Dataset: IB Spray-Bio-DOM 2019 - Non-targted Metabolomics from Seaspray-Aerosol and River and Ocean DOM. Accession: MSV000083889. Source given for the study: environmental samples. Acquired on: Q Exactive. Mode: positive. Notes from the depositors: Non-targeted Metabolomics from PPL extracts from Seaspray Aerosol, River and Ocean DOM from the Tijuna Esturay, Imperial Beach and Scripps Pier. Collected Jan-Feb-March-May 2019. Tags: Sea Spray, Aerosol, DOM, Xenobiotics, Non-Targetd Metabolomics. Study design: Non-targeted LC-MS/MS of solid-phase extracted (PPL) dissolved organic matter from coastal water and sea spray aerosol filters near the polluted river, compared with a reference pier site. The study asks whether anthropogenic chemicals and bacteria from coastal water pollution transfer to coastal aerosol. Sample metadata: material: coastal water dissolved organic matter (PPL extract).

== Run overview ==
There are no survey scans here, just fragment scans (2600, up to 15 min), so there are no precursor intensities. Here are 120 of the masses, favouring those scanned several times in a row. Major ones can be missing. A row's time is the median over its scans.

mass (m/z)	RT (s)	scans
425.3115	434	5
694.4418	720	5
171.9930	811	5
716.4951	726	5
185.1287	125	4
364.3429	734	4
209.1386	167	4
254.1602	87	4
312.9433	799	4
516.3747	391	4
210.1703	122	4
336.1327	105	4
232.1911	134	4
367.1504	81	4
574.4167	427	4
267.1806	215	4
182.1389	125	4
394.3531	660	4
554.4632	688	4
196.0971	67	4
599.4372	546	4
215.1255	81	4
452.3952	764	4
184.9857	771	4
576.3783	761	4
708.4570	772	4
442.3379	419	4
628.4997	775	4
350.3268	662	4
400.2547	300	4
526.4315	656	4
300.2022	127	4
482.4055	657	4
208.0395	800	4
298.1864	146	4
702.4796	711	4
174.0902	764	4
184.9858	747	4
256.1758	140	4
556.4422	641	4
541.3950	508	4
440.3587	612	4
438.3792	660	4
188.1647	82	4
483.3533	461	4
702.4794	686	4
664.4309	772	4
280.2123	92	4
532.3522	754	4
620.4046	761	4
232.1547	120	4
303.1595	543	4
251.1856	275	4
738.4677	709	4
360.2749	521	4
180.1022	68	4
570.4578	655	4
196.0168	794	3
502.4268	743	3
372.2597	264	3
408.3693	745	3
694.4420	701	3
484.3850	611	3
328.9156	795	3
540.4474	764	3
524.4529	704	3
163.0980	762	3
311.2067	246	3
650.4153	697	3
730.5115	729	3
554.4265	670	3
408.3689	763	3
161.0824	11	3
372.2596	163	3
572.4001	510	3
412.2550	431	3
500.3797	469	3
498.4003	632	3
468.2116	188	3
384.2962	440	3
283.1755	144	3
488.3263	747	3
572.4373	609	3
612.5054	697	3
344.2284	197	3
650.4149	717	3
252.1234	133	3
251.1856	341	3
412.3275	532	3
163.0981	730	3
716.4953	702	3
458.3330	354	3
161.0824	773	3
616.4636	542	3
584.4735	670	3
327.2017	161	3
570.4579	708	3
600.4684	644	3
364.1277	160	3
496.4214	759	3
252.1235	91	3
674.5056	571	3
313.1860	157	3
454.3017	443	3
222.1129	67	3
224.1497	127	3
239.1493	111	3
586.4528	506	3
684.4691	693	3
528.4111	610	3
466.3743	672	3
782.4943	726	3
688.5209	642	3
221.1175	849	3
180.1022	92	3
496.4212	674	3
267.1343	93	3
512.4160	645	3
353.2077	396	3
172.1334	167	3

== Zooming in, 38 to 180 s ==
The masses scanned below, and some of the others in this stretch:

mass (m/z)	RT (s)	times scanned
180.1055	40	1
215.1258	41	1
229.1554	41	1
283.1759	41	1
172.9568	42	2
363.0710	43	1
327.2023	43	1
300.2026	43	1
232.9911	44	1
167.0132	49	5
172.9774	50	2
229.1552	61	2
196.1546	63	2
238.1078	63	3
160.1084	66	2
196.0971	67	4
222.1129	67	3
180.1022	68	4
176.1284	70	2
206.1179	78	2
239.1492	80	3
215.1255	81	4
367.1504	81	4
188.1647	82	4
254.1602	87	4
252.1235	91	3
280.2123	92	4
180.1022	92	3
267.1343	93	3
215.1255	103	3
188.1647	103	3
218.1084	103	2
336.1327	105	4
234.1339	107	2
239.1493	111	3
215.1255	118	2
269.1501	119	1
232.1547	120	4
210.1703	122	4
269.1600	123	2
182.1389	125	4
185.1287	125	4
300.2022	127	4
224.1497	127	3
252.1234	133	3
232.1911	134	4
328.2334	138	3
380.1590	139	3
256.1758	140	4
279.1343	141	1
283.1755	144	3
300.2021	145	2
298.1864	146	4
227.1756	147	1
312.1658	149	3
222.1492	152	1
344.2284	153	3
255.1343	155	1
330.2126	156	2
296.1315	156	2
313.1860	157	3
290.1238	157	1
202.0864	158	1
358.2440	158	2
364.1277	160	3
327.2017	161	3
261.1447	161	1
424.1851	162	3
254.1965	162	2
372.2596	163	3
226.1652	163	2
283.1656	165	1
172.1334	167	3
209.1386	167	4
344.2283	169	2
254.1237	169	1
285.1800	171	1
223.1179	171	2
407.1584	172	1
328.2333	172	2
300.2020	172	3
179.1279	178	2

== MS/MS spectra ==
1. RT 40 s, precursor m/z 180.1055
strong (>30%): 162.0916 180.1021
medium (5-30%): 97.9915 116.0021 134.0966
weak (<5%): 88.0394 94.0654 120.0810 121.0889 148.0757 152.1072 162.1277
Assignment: No formula scored well. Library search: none.

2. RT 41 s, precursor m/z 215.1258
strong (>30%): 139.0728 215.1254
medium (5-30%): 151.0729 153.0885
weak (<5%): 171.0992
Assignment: Tentatively 2-N,4-N-bis(methoxymethyl)-1,3,5-triazine-2,4,6-triamine, COCNc1nc(N)nc(NCOC)n1 or a related isomer (C7H14N6O2, [M+H]+).

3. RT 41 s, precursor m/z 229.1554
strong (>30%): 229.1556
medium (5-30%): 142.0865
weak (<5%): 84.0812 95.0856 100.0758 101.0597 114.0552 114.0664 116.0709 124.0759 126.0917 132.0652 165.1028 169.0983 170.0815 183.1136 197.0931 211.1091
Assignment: Tentative composition C11H21N2O3+.
Fragment ions: 229.1556 precursor | 183.1136 C9H15N2O2+ | 170.0815 C8H12NO3+ | 169.0983 C8H13N2O2+ | 165.1028 C9H13N2O+ | 142.0865 C7H12NO2+ | 132.0652 C5H10NO3+ | 126.0917 C7H12NO+ | 124.0759 C7H10NO+ | 116.0709 C5H10NO2+ | 114.0552 C5H8NO2+ | 101.0597 C5H9O2+ | 100.0758 C5H10NO+ | 95.0856 C7H11+ | 84.0812 C5H10N+

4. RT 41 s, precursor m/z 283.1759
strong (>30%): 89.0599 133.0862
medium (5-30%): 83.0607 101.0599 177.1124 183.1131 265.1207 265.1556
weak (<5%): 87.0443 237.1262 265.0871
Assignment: Fragments with one fitting formula: 89.0599 C4H9O2+, 83.0607 C4H7N2+. Often a marker: 89.0599 (polyethylene glycol unit); isomers are possible. Formula candidates: C12H27O7+ 0.41. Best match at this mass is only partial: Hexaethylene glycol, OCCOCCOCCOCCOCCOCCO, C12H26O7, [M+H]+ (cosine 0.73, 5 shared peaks).

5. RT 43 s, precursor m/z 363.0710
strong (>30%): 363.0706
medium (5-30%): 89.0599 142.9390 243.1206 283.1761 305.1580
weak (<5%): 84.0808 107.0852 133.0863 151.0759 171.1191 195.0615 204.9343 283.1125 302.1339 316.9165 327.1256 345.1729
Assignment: Fragments with one fitting formula: 151.0759 C9H11O2+, 89.0599 C4H9O2+, 84.0808 C5H10N+. Often a marker: 89.0599 (polyethylene glycol unit), 84.0808 (lysine or pipecolate immonium); isomers are possible. No formula scored well. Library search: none.

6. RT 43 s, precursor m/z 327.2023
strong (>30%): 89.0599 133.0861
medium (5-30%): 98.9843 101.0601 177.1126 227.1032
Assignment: [M+H]+ of C14H30O8; probably heptaethylene glycol, OCCOCCOCCOCCOCCOCCOCCO or a near isomer.
Fragment ions: 177.1126 C8H17O4+ | 101.0601 C5H9O2+ | 89.0599 C4H9O2+
Structure candidates for C14H30O8 [M+H]+, most likely first: 0.42 heptaethylene glycol, OCCOCCOCCOCCOCCOCCOCCO | 0.58 not listed

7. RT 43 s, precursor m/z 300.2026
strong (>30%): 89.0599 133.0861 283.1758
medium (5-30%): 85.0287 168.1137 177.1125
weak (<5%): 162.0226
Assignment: [M+NH4]+ of C12H26O7: Hexaethylene glycol, OCCOCCOCCOCCOCCOCCO, or an isomer much like it.
Fragment ions: 283.1758 C12H27O7+ | 89.0599 C4H9O2+ | 85.0287 C4H5O2+
Structure candidates for C12H26O7 [M+NH4]+, most likely first: 0.46 Hexaethylene glycol, OCCOCCOCCOCCOCCOCCO | 0.54 not listed

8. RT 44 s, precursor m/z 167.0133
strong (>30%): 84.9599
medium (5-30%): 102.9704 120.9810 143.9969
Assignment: Likely inorganic or metal-containing ion.

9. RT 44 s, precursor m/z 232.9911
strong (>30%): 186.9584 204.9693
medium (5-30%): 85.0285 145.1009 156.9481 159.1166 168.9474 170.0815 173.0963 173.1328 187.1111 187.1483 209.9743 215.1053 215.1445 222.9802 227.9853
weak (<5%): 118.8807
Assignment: Likely inorganic or metal-containing ion.

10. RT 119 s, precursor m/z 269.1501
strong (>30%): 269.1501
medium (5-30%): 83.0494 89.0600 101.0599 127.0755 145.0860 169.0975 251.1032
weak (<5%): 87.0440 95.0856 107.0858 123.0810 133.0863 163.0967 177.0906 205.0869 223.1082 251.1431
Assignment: Tentative composition C13H21N2O4+.
Fragment ions: 269.1501 precursor | 223.1082 C11H15N2O3+ | 205.0869 C12H13O3+ | 177.0906 C11H13O2+ | 169.0975 C8H13N2O2+ | 163.0967 C7H15O4+ | 145.0860 C7H13O3+ | 127.0755 C7H11O2+ | 123.0810 C8H11O+ | 107.0858 C8H11+ | 101.0599 C5H9O2+ | 95.0856 C7H11+ | 89.0600 C4H9O2+ | 87.0440 C4H7O2+ | 83.0494 C5H7O+

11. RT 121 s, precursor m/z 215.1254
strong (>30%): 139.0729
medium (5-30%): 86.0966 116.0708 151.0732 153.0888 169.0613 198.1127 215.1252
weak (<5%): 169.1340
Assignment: Ion C7H15N6O2+, likely [M+H]+ of C7H14N6O2; structure open.

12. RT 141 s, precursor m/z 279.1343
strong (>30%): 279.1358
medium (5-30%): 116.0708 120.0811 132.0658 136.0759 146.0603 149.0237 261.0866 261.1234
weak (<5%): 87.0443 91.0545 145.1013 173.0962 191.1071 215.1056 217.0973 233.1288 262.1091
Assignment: Ion C14H19N2O4+, likely [M+H]+ of C14H18N2O4; structure open.
Fragment ions: 279.1358 precursor | 261.1234 C14H17N2O3+ | 233.1288 C13H17N2O2+ | 217.0973 C12H13N2O2+ | 191.1071 C12H15O2+ | 173.0962 C12H13O+ | 149.0237 C8H5O3+ | 146.0603 C9H8NO+ | 145.1013 C11H13+ | 136.0759 C8H10NO+ | 132.0658 C5H10NO3+ | 120.0811 C8H10N+ | 116.0708 C5H10NO2+ | 91.0545 C7H7+ | 87.0443 C4H7O2+
Structure candidates for C14H18N2O4 [M+H]+, most likely first: 0.14 tyrosyl-proline, NC(Cc1ccc(O)cc1)C(=O)N1CCCC1C(=O)O | 0.05 NC(Cc1ccccc1)C(=O)N1CC(O)CC1C(=O)O | 0.81 not listed

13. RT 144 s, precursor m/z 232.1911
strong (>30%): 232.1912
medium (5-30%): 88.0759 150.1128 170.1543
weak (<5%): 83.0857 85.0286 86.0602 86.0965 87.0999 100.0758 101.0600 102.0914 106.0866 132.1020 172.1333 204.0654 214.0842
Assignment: Ion C12H26NO3+, likely [M+H]+ of C12H25NO3; structure open.
Fragment ions: 232.1912 precursor | 172.1333 C9H18NO2+ | 170.1543 C10H20NO+ | 150.1128 C6H16NO3+ | 132.1020 C6H14NO2+ | 106.0866 C4H12NO2+ | 102.0914 C5H12NO+ | 101.0600 C5H9O2+ | 100.0758 C5H10NO+ | 88.0759 C4H10NO+ | 86.0965 C5H12N+ | 86.0602 C4H8NO+ | 85.0286 C4H5O2+ | 83.0857 C6H11+
Structure candidates for C12H25NO3 [M+H]+, most likely first: 0.51 2-[cyclohexyl-[2-(2-hydroxyethoxy)ethyl]amino]ethanol, OCCOCCN(CCO)C1CCCCC1 | 0.49 not listed

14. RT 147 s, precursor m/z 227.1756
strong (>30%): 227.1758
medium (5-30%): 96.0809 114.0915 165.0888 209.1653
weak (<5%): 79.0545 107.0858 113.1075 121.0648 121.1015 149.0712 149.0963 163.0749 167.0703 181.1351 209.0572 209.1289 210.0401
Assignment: The ion is C12H23N2O2+.
Fragment ions: 227.1758 precursor | 209.1653 C12H21N2O+ | 149.0963 C10H13O+ | 121.1015 C9H13+ | 121.0648 C8H9O+ | 114.0915 C6H12NO+ | 113.1075 C6H13N2+ | 107.0858 C8H11+ | 96.0809 C6H10N+ | 79.0545 C6H7+

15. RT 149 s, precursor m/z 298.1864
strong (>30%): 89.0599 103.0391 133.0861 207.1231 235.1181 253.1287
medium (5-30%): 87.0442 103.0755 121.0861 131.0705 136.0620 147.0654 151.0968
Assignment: Ion C12H28NO7+, likely [M+NH4]+ of C12H24O7; structure open.
Fragment ions: 253.1287 C10H21O7+ | 235.1181 C10H19O6+ | 207.1231 C9H19O5+ | 151.0968 C6H15O4+ | 147.0654 C6H11O4+ | 131.0705 C6H11O3+ | 121.0861 C5H13O3+ | 103.0755 C5H11O2+ | 103.0391 C4H7O3+ | 89.0599 C4H9O2+ | 87.0442 C4H7O2+
Structure candidates for C12H24O7 [M+NH4]+, most likely first: 0.48 CCOC(=O)COCCOCCOCCOCCO | 0.52 not listed

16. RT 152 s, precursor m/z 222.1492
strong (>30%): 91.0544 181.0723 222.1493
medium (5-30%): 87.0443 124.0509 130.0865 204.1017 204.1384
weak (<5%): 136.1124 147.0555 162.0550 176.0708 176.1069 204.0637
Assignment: The ion is C13H20NO2+.
Fragment ions: 222.1493 precursor | 204.1384 C13H18NO+ | 176.1069 C11H14NO+ | 136.1124 C9H14N+ | 130.0865 C6H12NO2+ | 91.0544 C7H7+ | 87.0443 C4H7O2+

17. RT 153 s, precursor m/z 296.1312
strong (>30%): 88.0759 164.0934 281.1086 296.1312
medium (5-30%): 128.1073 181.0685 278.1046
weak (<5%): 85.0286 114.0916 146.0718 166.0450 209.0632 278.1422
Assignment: Ion C15H22NO3S+, likely [M+H]+ of C15H21NO3S; structure open.
Fragment ions: 296.1312 precursor | 281.1086 C14H19NO3S+• | 209.0632 C11H13O2S+ | 181.0685 C10H13OS+ | 128.1073 C7H14NO+ | 114.0916 C6H12NO+ | 88.0759 C4H10NO+ | 85.0286 C4H5O2+
Structure candidates for C15H21NO3S [M+H]+, most likely first: 0.22 CS(=O)c1ccc(C(=O)C(C)(C)N2CCOCC2)cc1 (in silico) | 0.78 not listed

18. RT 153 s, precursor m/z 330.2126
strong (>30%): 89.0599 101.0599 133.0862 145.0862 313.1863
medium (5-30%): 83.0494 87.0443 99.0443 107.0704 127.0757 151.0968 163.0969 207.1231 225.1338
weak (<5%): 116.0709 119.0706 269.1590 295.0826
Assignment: Ion C13H32NO8+, likely [M+NH4]+ of C13H28O8; structure open.
Fragment ions: 313.1863 C13H29O8+ | 269.1590 C11H25O7+ | 225.1338 C9H21O6+ | 163.0969 C7H15O4+ | 151.0968 C6H15O4+ | 145.0862 C7H13O3+ | 127.0757 C7H11O2+ | 119.0706 C5H11O3+ | 107.0704 C4H11O3+ | 101.0599 C5H9O2+ | 99.0443 C5H7O2+ | 89.0599 C4H9O2+ | 87.0443 C4H7O2+ | 83.0494 C5H7O+
Structure candidates for C13H28O8 [M+NH4]+, most likely first: 0.07 OCCOCCOCCOCC(O)COCCOCCO (in silico) | 0.04 OCCOCCOCCOCCOCC(O)COCCO (in silico) | 0.03 pentaerythritol ethoxylate (3/4 EO/OH), OCCOCC(COCCO)(COCCO)COCCO | 0.86 not listed

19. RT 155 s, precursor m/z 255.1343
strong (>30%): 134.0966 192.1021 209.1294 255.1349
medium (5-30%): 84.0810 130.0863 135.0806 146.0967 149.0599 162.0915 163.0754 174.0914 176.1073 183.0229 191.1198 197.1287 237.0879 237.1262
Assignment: Ion C12H19N2O4+, likely [M+H]+ of C12H18N2O4; structure open.
Fragment ions: 255.1349 precursor | 209.1294 C11H17N2O2+ | 197.1287 C10H17N2O2+ | 192.1021 C11H14NO2+ | 176.1073 C11H14NO+ | 174.0914 C11H12NO+ | 163.0754 C10H11O2+ | 162.0915 C10H12NO+ | 149.0599 C9H9O2+ | 146.0967 C10H12N+ | 135.0806 C9H11O+ | 134.0966 C9H12N+ | 130.0863 C6H12NO2+ | 84.0810 C5H10N+
Structure candidates for C12H18N2O4 [M+H]+, most likely first: 0.09 pyrraline, NC(CCCCn1c(C=O)ccc1CO)C(=O)O | 0.05 NC(CCCCn1cccc1C(=O)CO)C(=O)O (in silico) | 0.86 not listed

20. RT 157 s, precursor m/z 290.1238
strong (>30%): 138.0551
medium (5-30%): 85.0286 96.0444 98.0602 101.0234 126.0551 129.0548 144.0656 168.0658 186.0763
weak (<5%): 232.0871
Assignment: The ion is C12H20NO7+. Class: Organooxygen compounds.
Fragment ions: 186.0763 C8H12NO4+ | 168.0658 C8H10NO3+ | 144.0656 C6H10NO3+ | 138.0551 C7H8NO2+ | 129.0548 C6H9O3+ | 126.0551 C6H8NO2+ | 101.0234 C4H5O3+ | 98.0602 C5H8NO+ | 96.0444 C5H6NO+ | 85.0286 C4H5O2+

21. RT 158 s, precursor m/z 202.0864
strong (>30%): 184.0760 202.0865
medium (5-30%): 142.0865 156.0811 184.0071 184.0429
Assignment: Level 4: C12H11NO2 | [M+H]+.
Fragment ions: 202.0865 precursor | 184.0760 C12H10NO+ | 156.0811 C11H10N+

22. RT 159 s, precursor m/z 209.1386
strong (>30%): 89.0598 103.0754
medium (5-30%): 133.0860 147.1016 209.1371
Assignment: The ion is C9H21O5+.
Fragment ions: 209.1371 precursor | 147.1016 C7H15O3+ | 103.0754 C5H11O2+ | 89.0598 C4H9O2+

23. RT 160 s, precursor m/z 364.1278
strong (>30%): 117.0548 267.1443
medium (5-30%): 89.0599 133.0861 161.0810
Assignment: Ion C11H26NO10S+, likely [M+NH4]+ of C11H22O10S; structure open.
Fragment ions: 267.1443 C11H23O7+ | 161.0810 C7H13O4+ | 117.0548 C5H9O3+ | 89.0599 C4H9O2+
Structure candidates for C11H22O10S [M+NH4]+, most likely first: 0.22 COC(=O)COCCOCCOCCOCCOS(=O)(=O)O (in silico) | 0.78 not listed

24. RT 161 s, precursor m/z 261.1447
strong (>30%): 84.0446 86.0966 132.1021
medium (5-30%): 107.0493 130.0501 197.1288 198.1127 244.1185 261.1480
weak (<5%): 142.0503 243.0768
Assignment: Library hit: gamma-Glutamylleucine; C11H20N2O5; [M+H]+; CC(C)CC(NC(=O)CCC(N)C(=O)O)C(=O)O. Stereochemistry is not determined.
Fragment ions: 244.1185 C11H18NO5+ | 198.1127 C10H16NO3+ | 142.0503 C6H8NO3+ | 132.1021 C6H14NO2+ | 130.0501 C5H8NO3+ | 86.0966 C5H12N+ | 84.0446 C4H6NO+

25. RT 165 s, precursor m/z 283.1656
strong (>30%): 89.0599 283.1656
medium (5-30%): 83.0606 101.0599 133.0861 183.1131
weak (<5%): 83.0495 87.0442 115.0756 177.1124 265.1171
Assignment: Tentative composition C14H23N2O4+.
Fragment ions: 283.1656 precursor | 183.1131 C9H15N2O2+ | 115.0756 C6H11O2+ | 101.0599 C5H9O2+ | 87.0442 C4H7O2+ | 83.0606 C4H7N2+ | 83.0495 C5H7O+

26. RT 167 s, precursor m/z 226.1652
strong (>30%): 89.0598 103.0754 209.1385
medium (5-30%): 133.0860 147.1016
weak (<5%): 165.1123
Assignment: [M+NH4]+ of C9H20O5, probably COCCOCCOCCOCCO.
Fragment ions: 209.1385 C9H21O5+ | 165.1123 C7H17O4+ | 147.1016 C7H15O3+ (*CCOCCOCCOC) | 103.0754 C5H11O2+ (*CCOCCOC) | 89.0598 C4H9O2+
Structure candidates for C9H20O5 [M+NH4]+, most likely first: 0.81 COCCOCCOCCOCCO | 0.19 not listed

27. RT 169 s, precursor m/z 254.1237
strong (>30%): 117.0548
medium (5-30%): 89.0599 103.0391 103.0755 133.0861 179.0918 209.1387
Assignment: Ion C9H20NO7+, likely [M+NH4]+ of C9H16O7; structure open.
Fragment ions: 179.0918 C7H15O5+ | 117.0548 C5H9O3+ | 103.0755 C5H11O2+ | 103.0391 C4H7O3+ | 89.0599 C4H9O2+

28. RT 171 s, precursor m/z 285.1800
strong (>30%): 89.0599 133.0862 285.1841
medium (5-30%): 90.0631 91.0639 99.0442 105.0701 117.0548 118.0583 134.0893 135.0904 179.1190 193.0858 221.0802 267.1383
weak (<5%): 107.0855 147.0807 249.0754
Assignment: Fragments with one fitting formula: 117.0548 C5H9O3+, 105.0701 C8H9+, 99.0442 C5H7O2+, 89.0599 C4H9O2+. Often a marker: 89.0599 (polyethylene glycol unit); isomers are possible. No formula scored well. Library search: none.

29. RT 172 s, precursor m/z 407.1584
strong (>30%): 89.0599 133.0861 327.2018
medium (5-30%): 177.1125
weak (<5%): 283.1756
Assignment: [M+H]+ of C14H30O11S, probably O=S(=O)(O)OCCOCCOCCOCCOCCOCCOCCO.
Fragment ions: 327.2018 C14H31O8+ (*OCCOCCOCCOCCOCCOCCOCCO) | 283.1756 C12H27O7+ (*OCCOCCOCCOCCOCCOCCO) | 177.1125 C8H17O4+ (*CCOCCOCCOCCO) | 89.0599 C4H9O2+ (*CCOCCO)
Structure candidates for C14H30O11S [M+H]+, most likely first: 0.74 O=S(=O)(O)OCCOCCOCCOCCOCCOCCOCCO | 0.26 not listed

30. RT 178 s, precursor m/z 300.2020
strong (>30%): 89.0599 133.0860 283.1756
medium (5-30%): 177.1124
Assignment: [M+NH4]+ of C12H26O7, probably Hexaethylene glycol, OCCOCCOCCOCCOCCOCCO.
Fragment ions: 283.1756 C12H27O7+ | 89.0599 C4H9O2+ (*CCOCCO)
Structure candidates for C12H26O7 [M+NH4]+, most likely first: 0.77 Hexaethylene glycol, OCCOCCOCCOCCOCCOCCO | 0.23 not listed

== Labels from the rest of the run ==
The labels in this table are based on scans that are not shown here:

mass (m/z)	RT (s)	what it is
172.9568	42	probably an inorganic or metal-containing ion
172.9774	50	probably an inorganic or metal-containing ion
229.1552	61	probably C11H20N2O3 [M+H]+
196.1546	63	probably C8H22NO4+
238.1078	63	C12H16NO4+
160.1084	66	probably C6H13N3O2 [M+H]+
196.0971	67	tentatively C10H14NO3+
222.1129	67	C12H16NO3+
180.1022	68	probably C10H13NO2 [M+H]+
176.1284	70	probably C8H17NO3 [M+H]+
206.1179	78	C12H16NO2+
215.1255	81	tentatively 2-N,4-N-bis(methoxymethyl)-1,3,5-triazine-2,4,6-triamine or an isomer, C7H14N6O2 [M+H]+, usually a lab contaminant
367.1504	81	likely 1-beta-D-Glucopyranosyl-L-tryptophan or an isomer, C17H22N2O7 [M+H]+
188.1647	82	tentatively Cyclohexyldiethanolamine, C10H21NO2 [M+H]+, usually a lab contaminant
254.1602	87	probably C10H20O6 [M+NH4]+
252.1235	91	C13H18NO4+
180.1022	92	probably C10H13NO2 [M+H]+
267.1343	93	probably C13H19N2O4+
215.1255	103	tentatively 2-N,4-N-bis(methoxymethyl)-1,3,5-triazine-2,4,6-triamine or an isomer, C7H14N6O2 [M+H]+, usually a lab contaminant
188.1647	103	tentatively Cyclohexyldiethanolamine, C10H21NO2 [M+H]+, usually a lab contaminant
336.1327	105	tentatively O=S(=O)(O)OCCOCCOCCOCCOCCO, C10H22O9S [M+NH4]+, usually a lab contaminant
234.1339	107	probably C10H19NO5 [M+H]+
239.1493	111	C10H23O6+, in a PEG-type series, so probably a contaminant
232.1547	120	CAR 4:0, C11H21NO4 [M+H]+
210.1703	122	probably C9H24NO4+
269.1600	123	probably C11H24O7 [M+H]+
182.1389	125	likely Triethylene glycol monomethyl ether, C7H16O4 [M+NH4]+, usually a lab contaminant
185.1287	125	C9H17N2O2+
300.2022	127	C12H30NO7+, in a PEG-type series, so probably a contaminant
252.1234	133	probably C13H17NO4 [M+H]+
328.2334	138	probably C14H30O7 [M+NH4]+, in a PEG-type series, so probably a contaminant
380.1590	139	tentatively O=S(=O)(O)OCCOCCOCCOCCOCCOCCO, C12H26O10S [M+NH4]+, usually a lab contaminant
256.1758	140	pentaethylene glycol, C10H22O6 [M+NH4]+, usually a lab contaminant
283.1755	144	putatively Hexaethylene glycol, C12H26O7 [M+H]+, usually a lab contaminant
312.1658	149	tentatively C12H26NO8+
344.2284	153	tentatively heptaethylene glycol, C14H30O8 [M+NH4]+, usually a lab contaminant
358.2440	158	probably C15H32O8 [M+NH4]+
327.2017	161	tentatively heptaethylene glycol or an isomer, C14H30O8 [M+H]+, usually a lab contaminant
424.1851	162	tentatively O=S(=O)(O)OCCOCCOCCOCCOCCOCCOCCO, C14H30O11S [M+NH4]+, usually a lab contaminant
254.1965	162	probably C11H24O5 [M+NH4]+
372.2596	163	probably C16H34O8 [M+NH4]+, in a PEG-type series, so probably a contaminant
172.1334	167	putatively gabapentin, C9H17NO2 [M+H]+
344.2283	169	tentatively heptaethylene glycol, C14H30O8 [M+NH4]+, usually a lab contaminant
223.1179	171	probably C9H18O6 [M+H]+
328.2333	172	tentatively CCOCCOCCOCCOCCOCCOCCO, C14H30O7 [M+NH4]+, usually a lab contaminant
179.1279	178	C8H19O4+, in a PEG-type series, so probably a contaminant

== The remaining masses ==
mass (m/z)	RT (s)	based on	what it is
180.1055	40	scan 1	unlabelled
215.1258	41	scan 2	tentatively 2-N,4-N-bis(methoxymethyl)-1,3,5-triazine-2,4,6-triamine or an isomer, C7H14N6O2 [M+H]+, usually a lab contaminant
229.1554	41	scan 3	tentatively C11H21N2O3+
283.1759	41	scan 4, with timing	probably [M+H]+ of the molecule that gives 300.2026 (Hexaethylene glycol or an isomer), usually a lab contaminant
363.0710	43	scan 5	unlabelled
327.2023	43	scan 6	likely heptaethylene glycol or an isomer, C14H30O8 [M+H]+, usually a lab contaminant
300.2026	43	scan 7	Hexaethylene glycol or an isomer, C12H26O7 [M+NH4]+, usually a lab contaminant
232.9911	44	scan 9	probably an inorganic or metal-containing ion
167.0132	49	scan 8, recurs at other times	probably an inorganic or metal-containing ion (perhaps background, or a peak's tail)
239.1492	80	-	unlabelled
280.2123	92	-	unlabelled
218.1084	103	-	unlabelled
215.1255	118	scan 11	probably C7H14N6O2 [M+H]+
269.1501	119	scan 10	tentatively C13H21N2O4+
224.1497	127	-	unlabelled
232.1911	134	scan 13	probably C12H25NO3 [M+H]+
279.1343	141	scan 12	probably C14H18N2O4 [M+H]+
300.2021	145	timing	probably [M+NH4]+ of the molecule that gives 283.1755 (putatively Hexaethylene glycol), usually a lab contaminant
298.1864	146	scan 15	probably C12H24O7 [M+NH4]+, in a PEG-type series, so probably a contaminant
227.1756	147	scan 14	C12H23N2O2+
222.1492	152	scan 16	C13H20NO2+
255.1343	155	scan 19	probably C12H18N2O4 [M+H]+
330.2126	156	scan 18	probably C13H28O8 [M+NH4]+, in a PEG-type series, so probably a contaminant
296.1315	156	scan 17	probably C15H21NO3S [M+H]+
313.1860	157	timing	probably [M+H]+ of the molecule that gives 330.2126 (C13H28O8), in a PEG-type series, so probably a contaminant
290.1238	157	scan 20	C12H20NO7+
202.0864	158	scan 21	probably C12H11NO2 [M+H]+
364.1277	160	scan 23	probably C11H22O10S [M+NH4]+, in a PEG-type series, so probably a contaminant
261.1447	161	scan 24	putatively gamma-Glutamylleucine or an isomer, C11H20N2O5 [M+H]+
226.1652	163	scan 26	likely COCCOCCOCCOCCO, C9H20O5 [M+NH4]+, usually a lab contaminant
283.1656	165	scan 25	tentatively C14H23N2O4+
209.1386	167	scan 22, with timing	probably [M+H]+ of the molecule that gives 226.1652 (likely COCCOCCOCCOCCO), usually a lab contaminant
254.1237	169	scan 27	probably C9H16O7 [M+NH4]+
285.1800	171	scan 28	unlabelled
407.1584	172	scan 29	likely O=S(=O)(O)OCCOCCOCCOCCOCCOCCOCCO, C14H30O11S [M+H]+, usually a lab contaminant
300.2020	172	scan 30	likely Hexaethylene glycol, C12H26O7 [M+NH4]+, usually a lab contaminant

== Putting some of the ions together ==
- At 43 s, 2 masses probably come from one molecule, Hexaethylene glycol or an isomer (C12H26O7), usually a lab contaminant: 300.2026 [M+NH4]+ and 283.1759 [M+H]+.
- At 144 s, 2 masses probably come from one molecule, putatively Hexaethylene glycol (C12H26O7), usually a lab contaminant: 283.1755 [M+H]+ and 300.2021 [M+NH4]+.
- At 156 s, 2 masses probably come from one molecule, C13H28O8, in a PEG-type series, so probably a contaminant: 330.2126 [M+NH4]+ and 313.1860 [M+H]+.
- At 163 s, 2 masses probably come from one molecule, likely COCCOCCOCCOCCO (C9H20O5), usually a lab contaminant: 226.1652 [M+NH4]+ and 209.1386 [M+H]+.